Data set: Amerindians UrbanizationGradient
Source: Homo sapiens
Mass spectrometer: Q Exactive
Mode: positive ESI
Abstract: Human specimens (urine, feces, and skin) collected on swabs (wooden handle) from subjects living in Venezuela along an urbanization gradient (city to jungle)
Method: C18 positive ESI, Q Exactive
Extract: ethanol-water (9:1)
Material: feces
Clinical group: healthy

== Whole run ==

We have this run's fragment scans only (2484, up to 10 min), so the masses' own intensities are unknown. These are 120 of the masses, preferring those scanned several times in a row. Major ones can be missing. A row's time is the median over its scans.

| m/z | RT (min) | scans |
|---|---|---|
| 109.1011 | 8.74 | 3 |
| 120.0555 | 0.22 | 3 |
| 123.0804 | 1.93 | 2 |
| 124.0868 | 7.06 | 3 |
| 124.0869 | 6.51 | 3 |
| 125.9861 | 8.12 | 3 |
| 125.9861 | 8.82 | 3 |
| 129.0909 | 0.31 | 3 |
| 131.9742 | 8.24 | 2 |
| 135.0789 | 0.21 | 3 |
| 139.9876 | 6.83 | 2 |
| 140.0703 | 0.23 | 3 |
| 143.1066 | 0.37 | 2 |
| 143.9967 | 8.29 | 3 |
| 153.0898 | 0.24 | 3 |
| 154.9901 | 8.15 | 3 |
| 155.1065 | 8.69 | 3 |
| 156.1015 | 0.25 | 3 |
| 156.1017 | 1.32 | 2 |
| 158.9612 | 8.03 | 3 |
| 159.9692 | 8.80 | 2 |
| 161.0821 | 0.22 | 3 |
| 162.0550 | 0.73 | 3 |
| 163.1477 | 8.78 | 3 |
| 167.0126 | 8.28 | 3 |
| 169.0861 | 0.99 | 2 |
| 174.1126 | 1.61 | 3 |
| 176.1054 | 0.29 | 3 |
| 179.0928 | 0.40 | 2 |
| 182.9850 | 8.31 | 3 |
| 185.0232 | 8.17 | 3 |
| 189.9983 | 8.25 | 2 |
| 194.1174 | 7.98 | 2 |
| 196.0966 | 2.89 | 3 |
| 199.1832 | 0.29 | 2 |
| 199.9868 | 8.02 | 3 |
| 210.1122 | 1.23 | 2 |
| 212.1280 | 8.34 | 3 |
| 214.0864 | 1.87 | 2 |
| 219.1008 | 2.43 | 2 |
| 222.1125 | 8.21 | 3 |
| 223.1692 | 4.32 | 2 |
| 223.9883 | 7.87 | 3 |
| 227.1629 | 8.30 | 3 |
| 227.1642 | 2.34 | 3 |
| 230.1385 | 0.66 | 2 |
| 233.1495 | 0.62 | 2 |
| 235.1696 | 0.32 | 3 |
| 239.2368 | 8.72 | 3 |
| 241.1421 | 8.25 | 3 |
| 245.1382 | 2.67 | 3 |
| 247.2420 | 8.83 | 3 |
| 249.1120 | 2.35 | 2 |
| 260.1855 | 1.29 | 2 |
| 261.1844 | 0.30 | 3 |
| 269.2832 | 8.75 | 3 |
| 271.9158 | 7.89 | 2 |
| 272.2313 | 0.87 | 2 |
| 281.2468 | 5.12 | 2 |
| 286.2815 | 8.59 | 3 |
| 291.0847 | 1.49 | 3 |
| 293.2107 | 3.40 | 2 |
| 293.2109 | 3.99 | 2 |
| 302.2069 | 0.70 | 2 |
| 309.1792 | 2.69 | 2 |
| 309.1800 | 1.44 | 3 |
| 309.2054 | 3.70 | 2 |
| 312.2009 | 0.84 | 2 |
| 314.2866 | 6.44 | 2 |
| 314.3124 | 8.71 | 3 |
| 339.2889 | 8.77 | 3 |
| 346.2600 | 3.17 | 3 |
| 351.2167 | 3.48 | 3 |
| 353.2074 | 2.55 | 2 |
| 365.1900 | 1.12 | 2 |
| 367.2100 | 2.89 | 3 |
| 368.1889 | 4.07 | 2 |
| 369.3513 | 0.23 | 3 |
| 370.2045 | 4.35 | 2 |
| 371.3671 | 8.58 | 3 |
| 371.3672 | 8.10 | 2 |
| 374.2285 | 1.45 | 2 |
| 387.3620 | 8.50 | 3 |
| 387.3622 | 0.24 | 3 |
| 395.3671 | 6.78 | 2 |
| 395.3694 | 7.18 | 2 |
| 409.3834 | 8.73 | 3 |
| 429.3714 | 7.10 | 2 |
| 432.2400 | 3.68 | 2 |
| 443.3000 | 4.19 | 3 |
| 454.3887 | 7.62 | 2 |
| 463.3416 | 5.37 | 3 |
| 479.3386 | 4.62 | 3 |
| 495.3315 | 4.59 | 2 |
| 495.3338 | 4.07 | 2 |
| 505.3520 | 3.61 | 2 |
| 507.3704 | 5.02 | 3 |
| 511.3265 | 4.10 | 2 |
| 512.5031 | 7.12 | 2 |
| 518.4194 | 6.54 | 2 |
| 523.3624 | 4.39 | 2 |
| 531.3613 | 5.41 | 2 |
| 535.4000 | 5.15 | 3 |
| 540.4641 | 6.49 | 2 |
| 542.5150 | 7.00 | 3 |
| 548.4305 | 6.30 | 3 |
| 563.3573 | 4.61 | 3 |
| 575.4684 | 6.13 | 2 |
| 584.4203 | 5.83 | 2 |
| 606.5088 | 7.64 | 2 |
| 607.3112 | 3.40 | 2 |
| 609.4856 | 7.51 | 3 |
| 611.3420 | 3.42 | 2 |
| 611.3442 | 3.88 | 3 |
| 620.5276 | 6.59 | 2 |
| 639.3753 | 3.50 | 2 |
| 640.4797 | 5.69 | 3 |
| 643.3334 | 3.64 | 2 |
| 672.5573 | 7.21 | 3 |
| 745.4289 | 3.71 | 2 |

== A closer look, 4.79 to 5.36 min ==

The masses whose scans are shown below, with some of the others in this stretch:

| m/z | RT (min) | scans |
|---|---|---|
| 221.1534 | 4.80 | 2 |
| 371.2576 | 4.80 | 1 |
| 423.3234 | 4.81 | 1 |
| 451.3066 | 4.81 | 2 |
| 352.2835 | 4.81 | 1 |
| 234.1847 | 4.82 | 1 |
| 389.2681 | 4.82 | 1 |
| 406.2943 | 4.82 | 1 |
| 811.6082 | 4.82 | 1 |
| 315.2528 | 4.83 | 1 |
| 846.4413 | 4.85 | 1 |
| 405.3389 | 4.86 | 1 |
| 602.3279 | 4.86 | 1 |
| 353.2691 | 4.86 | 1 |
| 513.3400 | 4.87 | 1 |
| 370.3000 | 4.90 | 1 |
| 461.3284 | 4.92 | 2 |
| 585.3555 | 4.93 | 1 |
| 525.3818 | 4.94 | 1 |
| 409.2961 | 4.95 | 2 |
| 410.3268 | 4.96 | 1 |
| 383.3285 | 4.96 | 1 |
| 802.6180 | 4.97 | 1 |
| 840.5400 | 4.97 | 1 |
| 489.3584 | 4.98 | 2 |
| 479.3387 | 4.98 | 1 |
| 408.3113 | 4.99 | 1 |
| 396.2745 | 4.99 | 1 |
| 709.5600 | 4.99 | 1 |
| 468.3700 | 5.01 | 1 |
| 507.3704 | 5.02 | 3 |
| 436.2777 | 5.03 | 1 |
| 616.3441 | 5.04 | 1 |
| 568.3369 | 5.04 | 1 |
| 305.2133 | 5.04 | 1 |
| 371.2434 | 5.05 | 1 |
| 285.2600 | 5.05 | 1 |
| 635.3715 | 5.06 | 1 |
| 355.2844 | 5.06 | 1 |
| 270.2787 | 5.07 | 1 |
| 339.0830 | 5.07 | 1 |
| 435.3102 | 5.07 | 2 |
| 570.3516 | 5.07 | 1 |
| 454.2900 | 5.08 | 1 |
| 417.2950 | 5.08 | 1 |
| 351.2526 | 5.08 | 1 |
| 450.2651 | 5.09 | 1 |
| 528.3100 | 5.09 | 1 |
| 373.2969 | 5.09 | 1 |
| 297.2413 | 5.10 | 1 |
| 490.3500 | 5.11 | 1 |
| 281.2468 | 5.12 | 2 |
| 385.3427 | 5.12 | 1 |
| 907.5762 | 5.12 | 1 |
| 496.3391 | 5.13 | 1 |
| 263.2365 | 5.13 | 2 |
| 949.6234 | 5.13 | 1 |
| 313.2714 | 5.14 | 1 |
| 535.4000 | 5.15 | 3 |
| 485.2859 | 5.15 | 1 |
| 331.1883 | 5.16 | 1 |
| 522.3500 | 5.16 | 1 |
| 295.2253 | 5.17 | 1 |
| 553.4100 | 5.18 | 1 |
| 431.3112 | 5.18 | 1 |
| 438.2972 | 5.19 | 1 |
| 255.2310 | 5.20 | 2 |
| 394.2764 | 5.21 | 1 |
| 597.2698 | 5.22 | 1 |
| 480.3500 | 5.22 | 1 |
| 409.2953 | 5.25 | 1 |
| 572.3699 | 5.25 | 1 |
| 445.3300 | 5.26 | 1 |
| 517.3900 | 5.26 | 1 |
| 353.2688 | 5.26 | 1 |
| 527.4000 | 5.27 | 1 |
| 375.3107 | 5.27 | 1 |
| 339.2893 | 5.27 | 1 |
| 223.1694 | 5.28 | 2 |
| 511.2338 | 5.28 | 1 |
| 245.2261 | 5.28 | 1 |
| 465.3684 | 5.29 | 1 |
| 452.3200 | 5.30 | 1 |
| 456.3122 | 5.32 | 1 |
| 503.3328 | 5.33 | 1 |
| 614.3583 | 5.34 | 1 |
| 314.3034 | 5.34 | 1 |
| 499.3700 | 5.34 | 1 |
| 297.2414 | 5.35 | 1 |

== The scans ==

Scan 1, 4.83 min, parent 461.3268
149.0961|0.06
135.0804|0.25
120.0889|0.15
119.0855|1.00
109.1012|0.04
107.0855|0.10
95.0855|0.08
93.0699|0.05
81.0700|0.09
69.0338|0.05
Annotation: Best ion formula, uncertain: C28H45O5+. (p = 0.59).
Peak assignments:
- 69.0338: C4H5O+
- 81.0700: C6H9+
- 93.0699: C7H9+
- 95.0855: C7H11+
- 107.0855: C8H11+
- 109.1012: C8H13+
- 119.0855: C9H11+
- 135.0804: C9H11O+
- 149.0961: C10H13O+

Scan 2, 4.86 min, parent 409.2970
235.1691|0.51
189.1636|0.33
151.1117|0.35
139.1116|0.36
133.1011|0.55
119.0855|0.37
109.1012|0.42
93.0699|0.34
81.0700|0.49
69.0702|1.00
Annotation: Best ion formula, uncertain: C24H41O5+. (p = 0.59).
Peak assignments:
- 69.0702: C5H9+
- 81.0700: C6H9+
- 93.0699: C7H9+
- 109.1012: C8H13+
- 119.0855: C9H11+
- 139.1116: C9H15O+
- 151.1117: C10H15O+
- 189.1636: C14H21+
- 235.1691: C15H23O2+

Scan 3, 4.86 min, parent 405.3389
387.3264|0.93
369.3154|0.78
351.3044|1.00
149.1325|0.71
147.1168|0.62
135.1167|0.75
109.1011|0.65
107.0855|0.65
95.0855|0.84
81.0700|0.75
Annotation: Fragments with one fitting formula: 149.1325 C11H17+, 147.1168 C11H15+, 109.1011 C8H13+, 107.0855 C8H11+, 95.0855 C7H11+, 81.0700 C6H9+. No confident formula. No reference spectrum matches.

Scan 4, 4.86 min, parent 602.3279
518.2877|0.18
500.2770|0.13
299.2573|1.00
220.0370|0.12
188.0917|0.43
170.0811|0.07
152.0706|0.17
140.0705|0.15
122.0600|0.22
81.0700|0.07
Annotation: Fragments with one fitting formula: 81.0700 C6H9+. No confident formula. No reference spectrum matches.

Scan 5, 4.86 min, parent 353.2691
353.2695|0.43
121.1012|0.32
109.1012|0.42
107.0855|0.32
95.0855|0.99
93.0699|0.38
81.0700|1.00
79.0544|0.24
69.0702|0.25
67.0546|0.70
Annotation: Tentatively the lipid MG 18:3 (C21H36O4, [M+H]+). (p = 0.56).
Peak assignments:
- 67.0546: C5H7+
- 69.0702: C5H9+
- 79.0544: C6H7+
- 81.0700: C6H9+
- 93.0699: C7H9+
- 95.0855: C7H11+
- 107.0855: C8H11+
- 109.1012: C8H13+
- 353.2695: C21H37O4+ precursor

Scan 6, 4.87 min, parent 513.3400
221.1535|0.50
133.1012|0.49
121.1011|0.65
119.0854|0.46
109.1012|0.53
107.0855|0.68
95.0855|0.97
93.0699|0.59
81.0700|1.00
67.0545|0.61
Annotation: Fragments with one fitting formula: 119.0854 C9H11+, 109.1012 C8H13+, 107.0855 C8H11+, 95.0855 C7H11+, 93.0699 C7H9+, 81.0700 C6H9+, 67.0545 C5H7+. Formula candidates: C28H49O8+, score 0.37. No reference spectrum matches.

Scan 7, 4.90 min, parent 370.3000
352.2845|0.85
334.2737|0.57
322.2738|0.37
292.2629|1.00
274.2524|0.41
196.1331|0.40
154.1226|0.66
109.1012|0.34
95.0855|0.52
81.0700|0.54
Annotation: Fragments with one fitting formula: 109.1012 C8H13+, 95.0855 C7H11+, 81.0700 C6H9+. No confident formula. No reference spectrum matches.

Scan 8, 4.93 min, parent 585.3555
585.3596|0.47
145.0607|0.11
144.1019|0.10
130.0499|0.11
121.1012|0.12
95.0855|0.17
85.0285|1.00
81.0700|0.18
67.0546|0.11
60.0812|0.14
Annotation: Fragments with one fitting formula: 130.0499 C5H8NO3+, 95.0855 C7H11+, 85.0285 C4H5O2+, 81.0700 C6H9+, 67.0546 C5H7+, 60.0812 C3H10N+. Often a marker: 85.0285 (the acylcarnitine marker); isomers are possible. No confident formula. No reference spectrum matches.

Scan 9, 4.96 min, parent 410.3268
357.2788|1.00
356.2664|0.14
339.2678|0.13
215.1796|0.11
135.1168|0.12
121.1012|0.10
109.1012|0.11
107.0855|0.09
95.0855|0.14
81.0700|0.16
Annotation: Likely Hyodeoxycholic acid, CC(CCC(=O)O)C1CCC2C3CC(O)C4CC(O)CCC4(C)C3CCC12C or a close isomer (C24H40O4, [M+NH4]+). (p = 0.79). Likely class: Steroids and steroid derivatives.
Candidates for C24H40O4 [M+NH4]+, with the chance of each:
- 0.14 Hyodeoxycholic acid, CC(CCC(=O)O)C1CCC2C3CC(O)C4CC(O)CCC4(C)C3CCC12C
- 0.11 11beta,12beta-Dihydroxy-5beta-cholan-24-oic Acid, CC(CCC(=O)O)C1CCC2C3CCC4CCCCC4(C)C3C(O)C(O)C12C
- 0.06 CC(CCC(=O)O)C1CCC2C3CCC4CC(O)CCC4(C)C3C(O)CC12C
- 0.04 1beta,3alpha-Dihydroxy-5beta-cholan-24-oic Acid, CC(CCC(=O)O)C1CCC2C3CCC4CC(O)CC(O)C4(C)C3CCC12C
- 0.03 CC1C(O)C2C3CCC(CCCC(=O)O)C3(C)CCC2C2(C)CCC(O)CC12
- 0.62 something else
Peak assignments:
- 81.0700: C6H9+
- 95.0855: C7H11+
- 107.0855: C8H11+
- 109.1012: C8H13+
- 215.1796: C16H23+
- 339.2678: C24H35O+
- 357.2788: C24H37O2+ loss of 2 H2O + NH3

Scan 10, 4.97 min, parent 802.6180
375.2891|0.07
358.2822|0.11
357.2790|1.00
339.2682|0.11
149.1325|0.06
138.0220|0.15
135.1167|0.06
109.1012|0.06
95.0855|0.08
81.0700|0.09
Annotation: Appears at about the same time as scan 9, and together they fit one molecule, C24H40O4, as [M+NH4]+ there and [2M+NH4]+ here. Going by this scan only: Likely ChenoDeoxyCholic acid, CC(CCC(=O)O)C1CCC2C3C(O)CC4CC(O)CCC4(C)C3CCC12C or a close isomer (C24H40O4, [2M+NH4]+). (p = 0.79). Likely class: Steroids and steroid derivatives. Another ion of the same compound would help confirm this.
Peak assignments:
- 81.0700: C6H9+
- 95.0855: C7H11+
- 109.1012: C8H13+
- 149.1325: C11H17+
- 339.2682: C24H35O+
- 357.2790: C24H37O2+
- 375.2891: C24H39O3+

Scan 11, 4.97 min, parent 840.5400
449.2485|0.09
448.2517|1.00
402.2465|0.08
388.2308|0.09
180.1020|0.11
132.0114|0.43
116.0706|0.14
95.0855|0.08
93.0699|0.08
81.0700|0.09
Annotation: Fragments with one fitting formula: 116.0706 C5H10NO2+, 95.0855 C7H11+, 93.0699 C7H9+, 81.0700 C6H9+. No confident formula. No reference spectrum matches.

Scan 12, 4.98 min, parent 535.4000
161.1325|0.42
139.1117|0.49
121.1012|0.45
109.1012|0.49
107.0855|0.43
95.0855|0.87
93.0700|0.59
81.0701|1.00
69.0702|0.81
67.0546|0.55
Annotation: Likely formula C32H54O6 ([M+H]+, ion C32H55O6+). (p = 0.73).
Candidates for C32H54O6 [M+H]+, with the chance of each:
- 0.21 C=CC=CC(C)C1OC(=O)CCC=CC(C)C(O)CC(O)C=CC(C)C(O)C(C)CC(C)CCC(O)C1C
- 0.03 C=CC=CC(C)C(O)C(C)C1CCC(C)CC(C)C(O)C(C)C=CC(O)CC(O)C(C)C=CCCC(=O)O1
- 0.76 something else
Peak assignments:
- 67.0546: C5H7+
- 69.0702: C5H9+
- 81.0701: C6H9+
- 93.0700: C7H9+
- 95.0855: C7H11+
- 107.0855: C8H11+
- 109.1012: C8H13+
- 139.1117: C9H15O+
- 161.1325: C12H17+

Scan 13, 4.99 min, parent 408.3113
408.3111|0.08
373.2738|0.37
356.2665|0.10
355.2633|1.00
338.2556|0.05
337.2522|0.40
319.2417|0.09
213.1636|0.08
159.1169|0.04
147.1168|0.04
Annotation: [M+NH4]+ of C24H38O4; a weak lead is 7alpha-hydroxy-3-oxo-5beta-cholan-24-oate, CC(CCC(=O)O)C1CCC2C3C(O)CC4CC(=O)CCC4(C)C3CCC12C or something close to it. (p = 0.68). Likely class: Steroids and steroid derivatives.
Peak assignments:
- 147.1168: C11H15+
- 159.1169: C12H15+
- 213.1636: C16H21+
- 319.2417: C24H31+
- 337.2522: C24H33O+
- 355.2633: C24H35O2+ loss of 2 H2O + NH3
- 373.2738: C24H37O3+ loss of H2O + NH3
- 408.3111: C24H42NO4+ precursor

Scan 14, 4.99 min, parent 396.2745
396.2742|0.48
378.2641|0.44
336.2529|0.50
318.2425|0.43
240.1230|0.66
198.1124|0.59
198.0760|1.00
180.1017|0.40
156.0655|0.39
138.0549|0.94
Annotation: The ion is C22H38NO5+. (p = 0.99).
Peak assignments:
- 138.0549: C7H8NO2+
- 156.0655: C7H10NO3+
- 180.1017: C10H14NO2+
- 198.0760: C9H12NO4+
- 198.1124: C10H16NO3+
- 240.1230: C12H18NO4+
- 318.2425: C20H32NO2+ loss of C2H6O3
- 336.2529: C20H34NO3+ loss of C2H4O2
- 378.2641: C22H36NO4+ loss of H2O
- 396.2742: C22H38NO5+ precursor

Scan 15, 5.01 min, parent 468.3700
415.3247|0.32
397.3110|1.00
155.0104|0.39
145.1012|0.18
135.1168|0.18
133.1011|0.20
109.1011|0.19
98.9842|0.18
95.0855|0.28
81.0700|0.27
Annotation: Likely trihydroxycholestanoic acid, CC(CCCC(C)C1CCC2C3C(O)CC4CC(O)CCC4(C)C3CC(O)C12C)C(=O)O or a close isomer (C27H46O5, [M+NH4]+). (p = 0.89). Likely class: Steroids and steroid derivatives.
Candidates for C27H46O5 [M+NH4]+, with the chance of each:
- 0.50 trihydroxycholestanoic acid, CC(CCCC(C)C1CCC2C3C(O)CC4CC(O)CCC4(C)C3CC(O)C12C)C(=O)O
- 0.08 CC(CCCC(C)C1CC(O)C2C3C(O)CC4CC(O)CCC4(C)C3CCC12C)C(=O)O
- 0.08 CC(CCCC(C)C1C(O)CC2C3C(O)CC4CC(O)CCC4(C)C3CCC21C)C(=O)O
- 0.06 CCCC1C(O)C2C(CC(O)C3(C)C(C(C)CCC(=O)O)CCC23)C2(C)CCC(O)CC12
- 0.04 CCC1C(O)C2C(CC(O)C3(C)C(C(C)CC(C)C(=O)O)CCC23)C2(C)CCC(O)CC12
- 0.24 something else
Peak assignments:
- 81.0700: C6H9+
- 95.0855: C7H11+
- 109.1011: C8H13+
- 145.1012: C11H13+
- 397.3110: C27H41O2+

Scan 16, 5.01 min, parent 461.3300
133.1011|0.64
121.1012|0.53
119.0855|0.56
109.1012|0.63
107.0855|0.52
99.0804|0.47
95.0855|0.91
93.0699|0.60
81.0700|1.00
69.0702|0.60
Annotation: Fragments with one fitting formula: 119.0855 C9H11+, 109.1012 C8H13+, 107.0855 C8H11+, 95.0855 C7H11+, 93.0699 C7H9+, 81.0700 C6H9+, 69.0702 C5H9+. Formula candidates: C25H49O5S+, score 0.12. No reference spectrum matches.

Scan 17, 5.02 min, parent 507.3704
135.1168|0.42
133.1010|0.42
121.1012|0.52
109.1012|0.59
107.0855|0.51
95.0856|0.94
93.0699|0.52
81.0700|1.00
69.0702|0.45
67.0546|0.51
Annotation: Fragments with one fitting formula: 109.1012 C8H13+, 107.0855 C8H11+, 95.0856 C7H11+, 93.0699 C7H9+, 81.0700 C6H9+, 69.0702 C5H9+, 67.0546 C5H7+. Formula candidates: C31H47N4O2+, score 0.08. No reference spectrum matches.

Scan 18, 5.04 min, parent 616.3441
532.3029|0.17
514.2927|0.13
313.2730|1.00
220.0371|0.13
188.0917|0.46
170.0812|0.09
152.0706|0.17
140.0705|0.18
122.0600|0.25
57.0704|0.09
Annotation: Likely formula C27H54NO12P ([M+H]+, ion C27H55NO12P+). (p = 0.95). Likely class: Glycerophospholipids.
Candidates for C27H54NO12P [M+H]+, with the chance of each:
- 0.24 CCCCCCCCCCCCCCCC(=O)OCC(O)COP(=O)(O)OCCNCC1(O)OCC(O)C(O)C1O
- 0.09 CCCCCCCCCCCCCCCC(=O)OC(CO)COP(=O)(O)OCCNCC1(O)OCC(O)C(O)C1O
- 0.67 something else
Peak assignments:
- 57.0704: C4H9+
- 122.0600: C7H8NO+
- 140.0705: C7H10NO2+
- 152.0706: C8H10NO2+
- 170.0812: C8H12NO3+
- 188.0917: C8H14NO4+
- 220.0371: C7H11NO5P+
- 313.2730: C19H37O3+
- 514.2927: C26H45NO7P+
- 532.3029: C26H47NO8P+

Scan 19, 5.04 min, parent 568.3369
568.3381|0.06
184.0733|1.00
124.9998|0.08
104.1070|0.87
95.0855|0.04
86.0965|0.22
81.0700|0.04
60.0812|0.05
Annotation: Level 3: LPC 22:6 | C30H50NO7P | [M+H]+.
Peak assignments:
- 60.0812: C3H10N+
- 86.0965: C5H12N+
- 104.1070: C5H14NO+
- 124.9998: C2H6O4P+
- 184.0733: C5H15NO4P+
- 568.3381: C30H51NO7P+ precursor

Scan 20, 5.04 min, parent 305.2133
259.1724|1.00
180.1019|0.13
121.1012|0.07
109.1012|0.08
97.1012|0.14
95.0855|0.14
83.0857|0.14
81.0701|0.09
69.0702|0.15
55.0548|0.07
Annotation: Likely formula C16H32O3S ([M+H]+, ion C16H33O3S+). (p = 0.77).
Peak assignments:
- 55.0548: C4H7+
- 69.0702: C5H9+
- 81.0701: C6H9+
- 83.0857: C6H11+
- 95.0855: C7H11+
- 97.1012: C7H13+
- 109.1012: C8H13+
- 259.1724: C14H27O2S+ loss of C2H6O

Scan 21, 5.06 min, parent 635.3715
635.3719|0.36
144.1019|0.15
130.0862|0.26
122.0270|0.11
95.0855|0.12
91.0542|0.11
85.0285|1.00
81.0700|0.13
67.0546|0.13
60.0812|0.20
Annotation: Fragments with one fitting formula: 95.0855 C7H11+, 91.0542 C7H7+, 85.0285 C4H5O2+, 81.0700 C6H9+, 67.0546 C5H7+, 60.0812 C3H10N+. Often a marker: 85.0285 (the acylcarnitine marker); isomers are possible. No confident formula. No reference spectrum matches.

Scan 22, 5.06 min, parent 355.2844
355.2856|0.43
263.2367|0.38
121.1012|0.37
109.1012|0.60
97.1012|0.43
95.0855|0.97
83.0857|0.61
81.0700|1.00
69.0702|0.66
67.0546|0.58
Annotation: Likely formula C21H38O4 ([M+H]+, ion C21H39O4+). (p = 0.95). Likely class: Fatty Acyls.
Peak assignments:
- 67.0546: C5H7+
- 69.0702: C5H9+
- 81.0700: C6H9+
- 83.0857: C6H11+
- 95.0855: C7H11+
- 97.1012: C7H13+
- 109.1012: C8H13+
- 263.2367: C18H31O+ loss of C3H8O3
- 355.2856: C21H39O4+ precursor

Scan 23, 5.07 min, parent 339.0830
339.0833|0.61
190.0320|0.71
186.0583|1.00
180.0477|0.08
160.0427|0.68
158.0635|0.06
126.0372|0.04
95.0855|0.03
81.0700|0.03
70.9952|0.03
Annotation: C15H18N2O3S2, [M+H]+: Pyochelin Methyl Ester or an isomer (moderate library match). COC(=O)C1CSC(C2CSC(c3ccccc3O)=N2)N1C. (Organic acids and derivatives / Carboxylic acids and derivatives).
Peak assignments:
- 70.9952: C3H3S+
- 81.0700: C6H9+
- 126.0372: C6H8NS+
- 158.0635: C7H12NOS+
- 160.0427: C6H10NO2S+
- 180.0477: C9H10NOS+
- 186.0583: C8H12NO2S+
- 190.0320: C10H8NOS+
- 339.0833: C15H19N2O3S2+ precursor

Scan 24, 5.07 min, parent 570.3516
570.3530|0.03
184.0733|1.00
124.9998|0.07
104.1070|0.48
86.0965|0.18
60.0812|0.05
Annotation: LPC 22:5, C30H52NO7P, [M+H]+; lysophosphatidylcholine by its class-specific fragments.
Peak assignments:
- 60.0812: C3H10N+
- 86.0965: C5H12N+
- 104.1070: C5H14NO+
- 124.9998: C2H6O4P+
- 184.0733: C5H15NO4P+
- 570.3530: C30H53NO7P+ precursor

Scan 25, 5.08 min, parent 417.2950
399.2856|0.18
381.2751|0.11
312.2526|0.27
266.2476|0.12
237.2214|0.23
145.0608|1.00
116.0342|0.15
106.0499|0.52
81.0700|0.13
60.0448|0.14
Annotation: Likely formula C21H40N2O6 ([M+H]+, ion C21H41N2O6+). (p = 0.98). Likely class: Carboxylic acids and derivatives.
Candidates for C21H40N2O6 [M+H]+, with the chance of each:
- 0.15 CCCCCCCCCCCCCC(O)CC(=O)NCC(=O)NC(CO)C(=O)O (in silico)
- 0.06 CC(C)CCCCCCCCCCC(O)CC(=O)NCC(=O)NC(CO)C(=O)O (in silico)
- 0.79 something else
Peak assignments:
- 60.0448: C2H6NO+
- 81.0700: C6H9+
- 106.0499: C3H8NO3+
- 116.0342: C4H6NO3+
- 145.0608: C5H9N2O3+
- 237.2214: C16H29O+
- 266.2476: C17H32NO+
- 312.2526: C18H34NO3+
- 381.2751: C21H37N2O4+ loss of 2 H2O
- 399.2856: C21H39N2O5+ loss of H2O

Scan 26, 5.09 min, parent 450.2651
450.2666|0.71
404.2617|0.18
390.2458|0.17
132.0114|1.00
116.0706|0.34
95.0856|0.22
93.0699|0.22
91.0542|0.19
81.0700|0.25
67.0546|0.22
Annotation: Precursor loses CH2O2 to 404.2617, C2H4O2 to 390.2458. Formula candidates: C25H40NO4S+, score 0.68. Assuming C25H40NO4S+: peaks explained: 404.2617 C24H38NO2S+, 390.2458 C23H36NO2S+, 132.0114 C4H6NO2S+, 116.0706 C5H10NO2+, 95.0856 C7H11+, 93.0699 C7H9+, 91.0542 C7H7+, 81.0700 C6H9+, 67.0546 C5H7+. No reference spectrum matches.

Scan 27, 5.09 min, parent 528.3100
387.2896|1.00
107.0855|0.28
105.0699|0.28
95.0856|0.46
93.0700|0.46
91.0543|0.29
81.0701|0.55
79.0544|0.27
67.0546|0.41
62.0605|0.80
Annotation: Level 3: LPE 22:5 | C27H46NO7P | [M+H]+.
Peak assignments:
- 62.0605: C2H8NO+
- 67.0546: C5H7+
- 79.0544: C6H7+
- 81.0701: C6H9+
- 91.0543: C7H7+
- 93.0700: C7H9+
- 95.0856: C7H11+
- 105.0699: C8H9+
- 107.0855: C8H11+
- 387.2896: C25H39O3+

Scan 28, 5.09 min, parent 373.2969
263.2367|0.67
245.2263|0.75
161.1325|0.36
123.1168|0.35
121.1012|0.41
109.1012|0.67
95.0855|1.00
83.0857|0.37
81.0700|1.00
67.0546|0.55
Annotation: Tentatively the lipid MG 18:1;O (C21H40O5, [M+H]+). (p = 0.55).
Peak assignments:
- 67.0546: C5H7+
- 81.0700: C6H9+
- 83.0857: C6H11+
- 95.0855: C7H11+
- 109.1012: C8H13+
- 123.1168: C9H15+
- 161.1325: C12H17+
- 245.2263: C18H29+
- 263.2367: C18H31O+

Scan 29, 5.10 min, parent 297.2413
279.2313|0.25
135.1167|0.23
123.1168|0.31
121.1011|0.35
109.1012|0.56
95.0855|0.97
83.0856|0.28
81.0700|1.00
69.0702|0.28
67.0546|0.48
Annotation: Tentatively the lipid FA 18:1;O2 (C18H34O4, [M+H-H2O]+). (p = 0.55).
Peak assignments:
- 67.0546: C5H7+
- 69.0702: C5H9+
- 81.0700: C6H9+
- 83.0856: C6H11+
- 95.0855: C7H11+
- 109.1012: C8H13+
- 123.1168: C9H15+
- 279.2313: C18H31O2+ loss of H2O

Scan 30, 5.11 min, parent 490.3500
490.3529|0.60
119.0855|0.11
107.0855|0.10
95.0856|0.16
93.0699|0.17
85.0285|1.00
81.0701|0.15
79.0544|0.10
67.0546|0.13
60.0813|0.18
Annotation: Tentatively the lipid CAR 22:5;O (C29H47NO5, [M+H]+). (p = 0.50).
Peak assignments:
- 60.0813: C3H10N+
- 67.0546: C5H7+
- 79.0544: C6H7+
- 81.0701: C6H9+
- 85.0285: C4H5O2+
- 93.0699: C7H9+
- 95.0856: C7H11+
- 107.0855: C8H11+
- 119.0855: C9H11+
- 490.3529: C29H48NO5+ precursor

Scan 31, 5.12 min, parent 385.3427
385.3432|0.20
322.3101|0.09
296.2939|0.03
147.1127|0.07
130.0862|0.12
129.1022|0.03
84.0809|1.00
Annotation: Likely formula C22H44N2O3 ([M+H]+, ion C22H45N2O3+). (p = 0.99). Likely class: Carboxylic acids and derivatives.
Candidates for C22H44N2O3 [M+H]+, with the chance of each:
- 0.18 2-amino-6-(hexadecanoylamino)hexanoic acid, CCCCCCCCCCCCCCCC(=O)NCCCCC(N)C(=O)O
- 0.12 Lys-C16:0, CCCCCCCCCCCCCCCC(=O)NC(CCCCN)C(=O)O
- 0.70 something else
Peak assignments:
- 84.0809: C5H10N+
- 130.0862: C6H12NO2+
- 147.1127: C6H15N2O2+
- 322.3101: C21H40NO+ loss of CH5NO2
- 385.3432: C22H45N2O3+ precursor

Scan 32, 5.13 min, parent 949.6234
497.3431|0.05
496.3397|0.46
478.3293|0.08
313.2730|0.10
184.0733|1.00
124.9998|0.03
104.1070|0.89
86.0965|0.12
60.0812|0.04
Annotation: Fragments with one fitting formula: 104.1070 C5H14NO+, 86.0965 C5H12N+. Often a marker: 104.1070 (choline); isomers are possible. No confident formula. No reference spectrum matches.

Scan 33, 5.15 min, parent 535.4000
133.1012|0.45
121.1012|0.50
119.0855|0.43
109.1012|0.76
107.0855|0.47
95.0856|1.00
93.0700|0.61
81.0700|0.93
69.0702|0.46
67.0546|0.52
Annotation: Likely formula C32H54O6 ([M+H]+, ion C32H55O6+). (p = 0.73).
Candidates for C32H54O6 [M+H]+, with the chance of each:
- 0.21 C=CC=CC(C)C1OC(=O)CCC=CC(C)C(O)CC(O)C=CC(C)C(O)C(C)CC(C)CCC(O)C1C
- 0.03 C=CC=CC(C)C(O)C(C)C1CCC(C)CC(C)C(O)C(C)C=CC(O)CC(O)C(C)C=CCCC(=O)O1
- 0.76 something else
Peak assignments:
- 67.0546: C5H7+
- 69.0702: C5H9+
- 81.0700: C6H9+
- 93.0700: C7H9+
- 95.0856: C7H11+
- 107.0855: C8H11+
- 109.1012: C8H13+
- 119.0855: C9H11+

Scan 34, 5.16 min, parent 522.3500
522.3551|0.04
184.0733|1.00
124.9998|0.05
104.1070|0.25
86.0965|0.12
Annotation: Fragments with one fitting formula: 104.1070 C5H14NO+, 86.0965 C5H12N+. Often a marker: 104.1070 (choline); isomers are possible. No confident formula. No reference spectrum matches.

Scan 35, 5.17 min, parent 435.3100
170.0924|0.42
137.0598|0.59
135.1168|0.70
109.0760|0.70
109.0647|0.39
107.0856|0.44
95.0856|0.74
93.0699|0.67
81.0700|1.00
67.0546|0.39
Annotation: Fragments with one fitting formula: 109.0760 C6H9N2+, 107.0856 C8H11+, 95.0856 C7H11+, 93.0699 C7H9+, 81.0700 C6H9+, 67.0546 C5H7+. No confident formula. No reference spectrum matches.

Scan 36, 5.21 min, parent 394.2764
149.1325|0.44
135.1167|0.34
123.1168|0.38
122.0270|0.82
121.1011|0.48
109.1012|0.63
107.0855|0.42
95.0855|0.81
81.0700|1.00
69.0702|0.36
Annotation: [M+H]+ of C23H39NO2S; best candidate, uncertain: S-geranylgeranyl-cysteine, CC(C)=CCCC(C)=CCCC(C)=CCCC(C)=CCSCC(N)C(=O)O. (p = 0.59). Likely class: Prenol lipids.
Candidates for C23H39NO2S [M+H]+, with the chance of each:
- 0.59 S-geranylgeranyl-cysteine, CC(C)=CCCC(C)=CCCC(C)=CCCC(C)=CCSCC(N)C(=O)O
- 0.06 CC(C)=CCCC(C)=CCC(C=C(C)CCC=C(C)C)SCC(N)C(=O)O
- 0.05 CC(C)=CCCC(C)=CCCC(C)=CCCC(C)=CCNC(CS)C(=O)O
- 0.03 CC(C)=CCCC(C)=CCCC(C)=CCCC(C)=CCOC(=O)C(N)CS
- 0.27 something else
Peak assignments:
- 69.0702: C5H9+
- 81.0700: C6H9+
- 95.0855: C7H11+
- 107.0855: C8H11+
- 109.1012: C8H13+
- 122.0270: C3H8NO2S+
- 123.1168: C9H15+
- 149.1325: C11H17+

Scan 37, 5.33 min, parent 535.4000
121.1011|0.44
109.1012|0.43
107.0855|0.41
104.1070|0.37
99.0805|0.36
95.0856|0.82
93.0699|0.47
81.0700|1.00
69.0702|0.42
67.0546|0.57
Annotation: Likely formula C32H54O6 ([M+H]+, ion C32H55O6+). (p = 0.73).
Candidates for C32H54O6 [M+H]+, with the chance of each:
- 0.21 C=CC=CC(C)C1OC(=O)CCC=CC(C)C(O)CC(O)C=CC(C)C(O)C(C)CC(C)CCC(O)C1C
- 0.03 C=CC=CC(C)C(O)C(C)C1CCC(C)CC(C)C(O)C(C)C=CC(O)CC(O)C(C)C=CCCC(=O)O1
- 0.76 something else
Peak assignments:
- 67.0546: C5H7+
- 69.0702: C5H9+
- 81.0700: C6H9+
- 93.0699: C7H9+
- 95.0856: C7H11+
- 99.0805: C6H11O+
- 107.0855: C8H11+
- 109.1012: C8H13+

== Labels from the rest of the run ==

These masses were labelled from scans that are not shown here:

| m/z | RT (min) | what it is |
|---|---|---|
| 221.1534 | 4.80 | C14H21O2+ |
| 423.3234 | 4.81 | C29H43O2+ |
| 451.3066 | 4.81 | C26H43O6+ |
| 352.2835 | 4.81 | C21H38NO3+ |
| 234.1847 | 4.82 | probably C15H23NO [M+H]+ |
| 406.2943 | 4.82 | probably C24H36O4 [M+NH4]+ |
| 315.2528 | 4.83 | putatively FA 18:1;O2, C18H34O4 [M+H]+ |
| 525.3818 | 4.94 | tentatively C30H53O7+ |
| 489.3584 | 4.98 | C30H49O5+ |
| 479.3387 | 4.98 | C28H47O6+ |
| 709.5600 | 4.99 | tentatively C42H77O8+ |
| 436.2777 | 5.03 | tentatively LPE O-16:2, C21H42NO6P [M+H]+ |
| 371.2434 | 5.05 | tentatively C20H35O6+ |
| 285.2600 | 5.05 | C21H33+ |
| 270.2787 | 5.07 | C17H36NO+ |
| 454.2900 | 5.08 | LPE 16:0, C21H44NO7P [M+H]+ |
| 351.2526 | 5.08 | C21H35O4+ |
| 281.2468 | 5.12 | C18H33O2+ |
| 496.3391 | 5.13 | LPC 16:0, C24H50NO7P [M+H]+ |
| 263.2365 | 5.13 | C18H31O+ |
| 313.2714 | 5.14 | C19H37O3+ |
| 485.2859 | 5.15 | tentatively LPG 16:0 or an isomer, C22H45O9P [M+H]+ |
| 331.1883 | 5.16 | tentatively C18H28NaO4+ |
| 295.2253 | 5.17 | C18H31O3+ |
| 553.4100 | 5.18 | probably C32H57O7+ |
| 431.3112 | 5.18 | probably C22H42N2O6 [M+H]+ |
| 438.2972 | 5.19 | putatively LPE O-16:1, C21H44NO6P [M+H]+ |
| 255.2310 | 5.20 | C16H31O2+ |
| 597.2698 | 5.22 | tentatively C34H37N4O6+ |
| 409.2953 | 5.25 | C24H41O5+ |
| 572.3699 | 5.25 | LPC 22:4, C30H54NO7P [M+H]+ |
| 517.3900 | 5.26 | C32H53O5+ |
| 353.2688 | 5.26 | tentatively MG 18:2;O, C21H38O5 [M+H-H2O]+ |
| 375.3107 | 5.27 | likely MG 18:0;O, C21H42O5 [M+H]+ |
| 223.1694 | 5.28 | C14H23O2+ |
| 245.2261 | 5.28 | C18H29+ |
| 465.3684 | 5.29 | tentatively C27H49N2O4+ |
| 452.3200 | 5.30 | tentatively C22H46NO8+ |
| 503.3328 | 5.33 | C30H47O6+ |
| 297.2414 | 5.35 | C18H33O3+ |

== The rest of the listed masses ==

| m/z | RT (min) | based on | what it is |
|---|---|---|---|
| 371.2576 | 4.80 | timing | probably [M+H-H2O]+ of the molecule that gives 406.2943 (C24H36O4) |
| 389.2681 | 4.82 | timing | probably [M+H]+ of the molecule that gives 406.2943 (C24H36O4) |
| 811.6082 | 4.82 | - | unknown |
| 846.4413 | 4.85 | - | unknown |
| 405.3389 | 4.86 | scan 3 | unknown |
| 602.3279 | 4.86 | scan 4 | unknown |
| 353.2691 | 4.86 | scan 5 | tentatively MG 18:3, C21H36O4 [M+H]+ |
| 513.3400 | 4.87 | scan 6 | unknown |
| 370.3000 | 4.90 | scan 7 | unknown |
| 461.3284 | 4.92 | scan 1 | tentatively C28H45O5+ |
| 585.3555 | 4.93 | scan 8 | unknown |
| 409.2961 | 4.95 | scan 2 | tentatively C24H41O5+ |
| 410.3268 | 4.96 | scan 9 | likely Hyodeoxycholic acid or an isomer, C24H40O4 [M+NH4]+ |
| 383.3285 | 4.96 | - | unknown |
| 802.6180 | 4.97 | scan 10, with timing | likely ChenoDeoxyCholic acid or an isomer, C24H40O4 [2M+NH4]+, though it may just be [2M+NH4]+ of the molecule that gives 410.3268 (likely Hyodeoxycholic acid or an isomer) |
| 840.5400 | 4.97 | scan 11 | unknown |
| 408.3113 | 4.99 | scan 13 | tentatively 7alpha-hydroxy-3-oxo-5beta-cholan-24-oate or an isomer, C24H38O4 [M+NH4]+ |
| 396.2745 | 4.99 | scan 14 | C22H38NO5+ |
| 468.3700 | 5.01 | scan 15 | likely trihydroxycholestanoic acid or an isomer, C27H46O5 [M+NH4]+ |
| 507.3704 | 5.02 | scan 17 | unknown |
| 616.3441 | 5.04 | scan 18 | probably C27H54NO12P [M+H]+ |
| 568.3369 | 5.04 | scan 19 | LPC 22:6, C30H50NO7P [M+H]+ |
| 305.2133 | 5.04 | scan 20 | probably C16H32O3S [M+H]+ |
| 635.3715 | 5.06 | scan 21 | unknown |
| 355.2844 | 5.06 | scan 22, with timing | probably [M+H-H2O]+ of the molecule that gives 373.2969 (tentatively MG 18:1;O) |
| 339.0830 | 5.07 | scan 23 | tentatively Pyochelin Methyl Ester or an isomer, C15H18N2O3S2 [M+H]+ |
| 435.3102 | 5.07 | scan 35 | unknown |
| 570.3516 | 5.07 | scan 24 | LPC 22:5, C30H52NO7P [M+H]+ |
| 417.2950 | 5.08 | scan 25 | probably C21H40N2O6 [M+H]+ |
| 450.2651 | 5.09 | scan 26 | unknown |
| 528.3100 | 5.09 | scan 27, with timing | LPE 22:5, C27H46NO7P [M+H]+, though it may just be [M+K]+ of the molecule that gives 490.3500 (tentatively CAR 22:5;O) |
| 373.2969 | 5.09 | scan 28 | tentatively MG 18:1;O, C21H40O5 [M+H]+ |
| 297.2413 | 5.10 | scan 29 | tentatively FA 18:1;O2, C18H34O4 [M+H-H2O]+ |
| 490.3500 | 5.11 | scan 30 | tentatively CAR 22:5;O, C29H47NO5 [M+H]+ |
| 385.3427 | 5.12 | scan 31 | probably C22H44N2O3 [M+H]+ |
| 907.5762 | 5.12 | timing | probably [2M+H]+ of the molecule that gives 454.2900 (LPE 16:0) |
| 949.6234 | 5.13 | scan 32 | unknown |
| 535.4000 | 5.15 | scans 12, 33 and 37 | probably C32H54O6 [M+H]+ |
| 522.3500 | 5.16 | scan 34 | unknown |
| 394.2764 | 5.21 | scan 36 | tentatively S-geranylgeranyl-cysteine, C23H39NO2S [M+H]+ |
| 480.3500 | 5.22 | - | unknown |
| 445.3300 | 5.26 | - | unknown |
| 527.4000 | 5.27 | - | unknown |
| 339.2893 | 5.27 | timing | probably [M+H-2H2O]+ of the molecule that gives 375.3107 (likely MG 18:0;O) |
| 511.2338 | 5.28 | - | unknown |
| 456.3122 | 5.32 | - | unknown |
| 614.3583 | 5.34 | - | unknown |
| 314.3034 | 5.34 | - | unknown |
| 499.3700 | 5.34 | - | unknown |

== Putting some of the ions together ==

- At 4.82 min, 3 masses probably come from one molecule, C24H36O4: 406.2943 [M+NH4]+, 389.2681 [M+H]+ and 371.2576 [M+H-H2O]+.
- At 5.08 min, 2 masses probably come from one molecule, LPE 16:0 (C21H44NO7P): 454.2900 [M+H]+ and 907.5762 [2M+H]+.
- At 5.09 min, 2 masses probably come from one molecule, tentatively MG 18:1;O (C21H40O5): 373.2969 [M+H]+ and 355.2844 [M+H-H2O]+.
- At 5.27 min, 2 masses probably come from one molecule, likely MG 18:0;O (C21H42O5): 375.3107 [M+H]+ and 339.2893 [M+H-2H2O]+.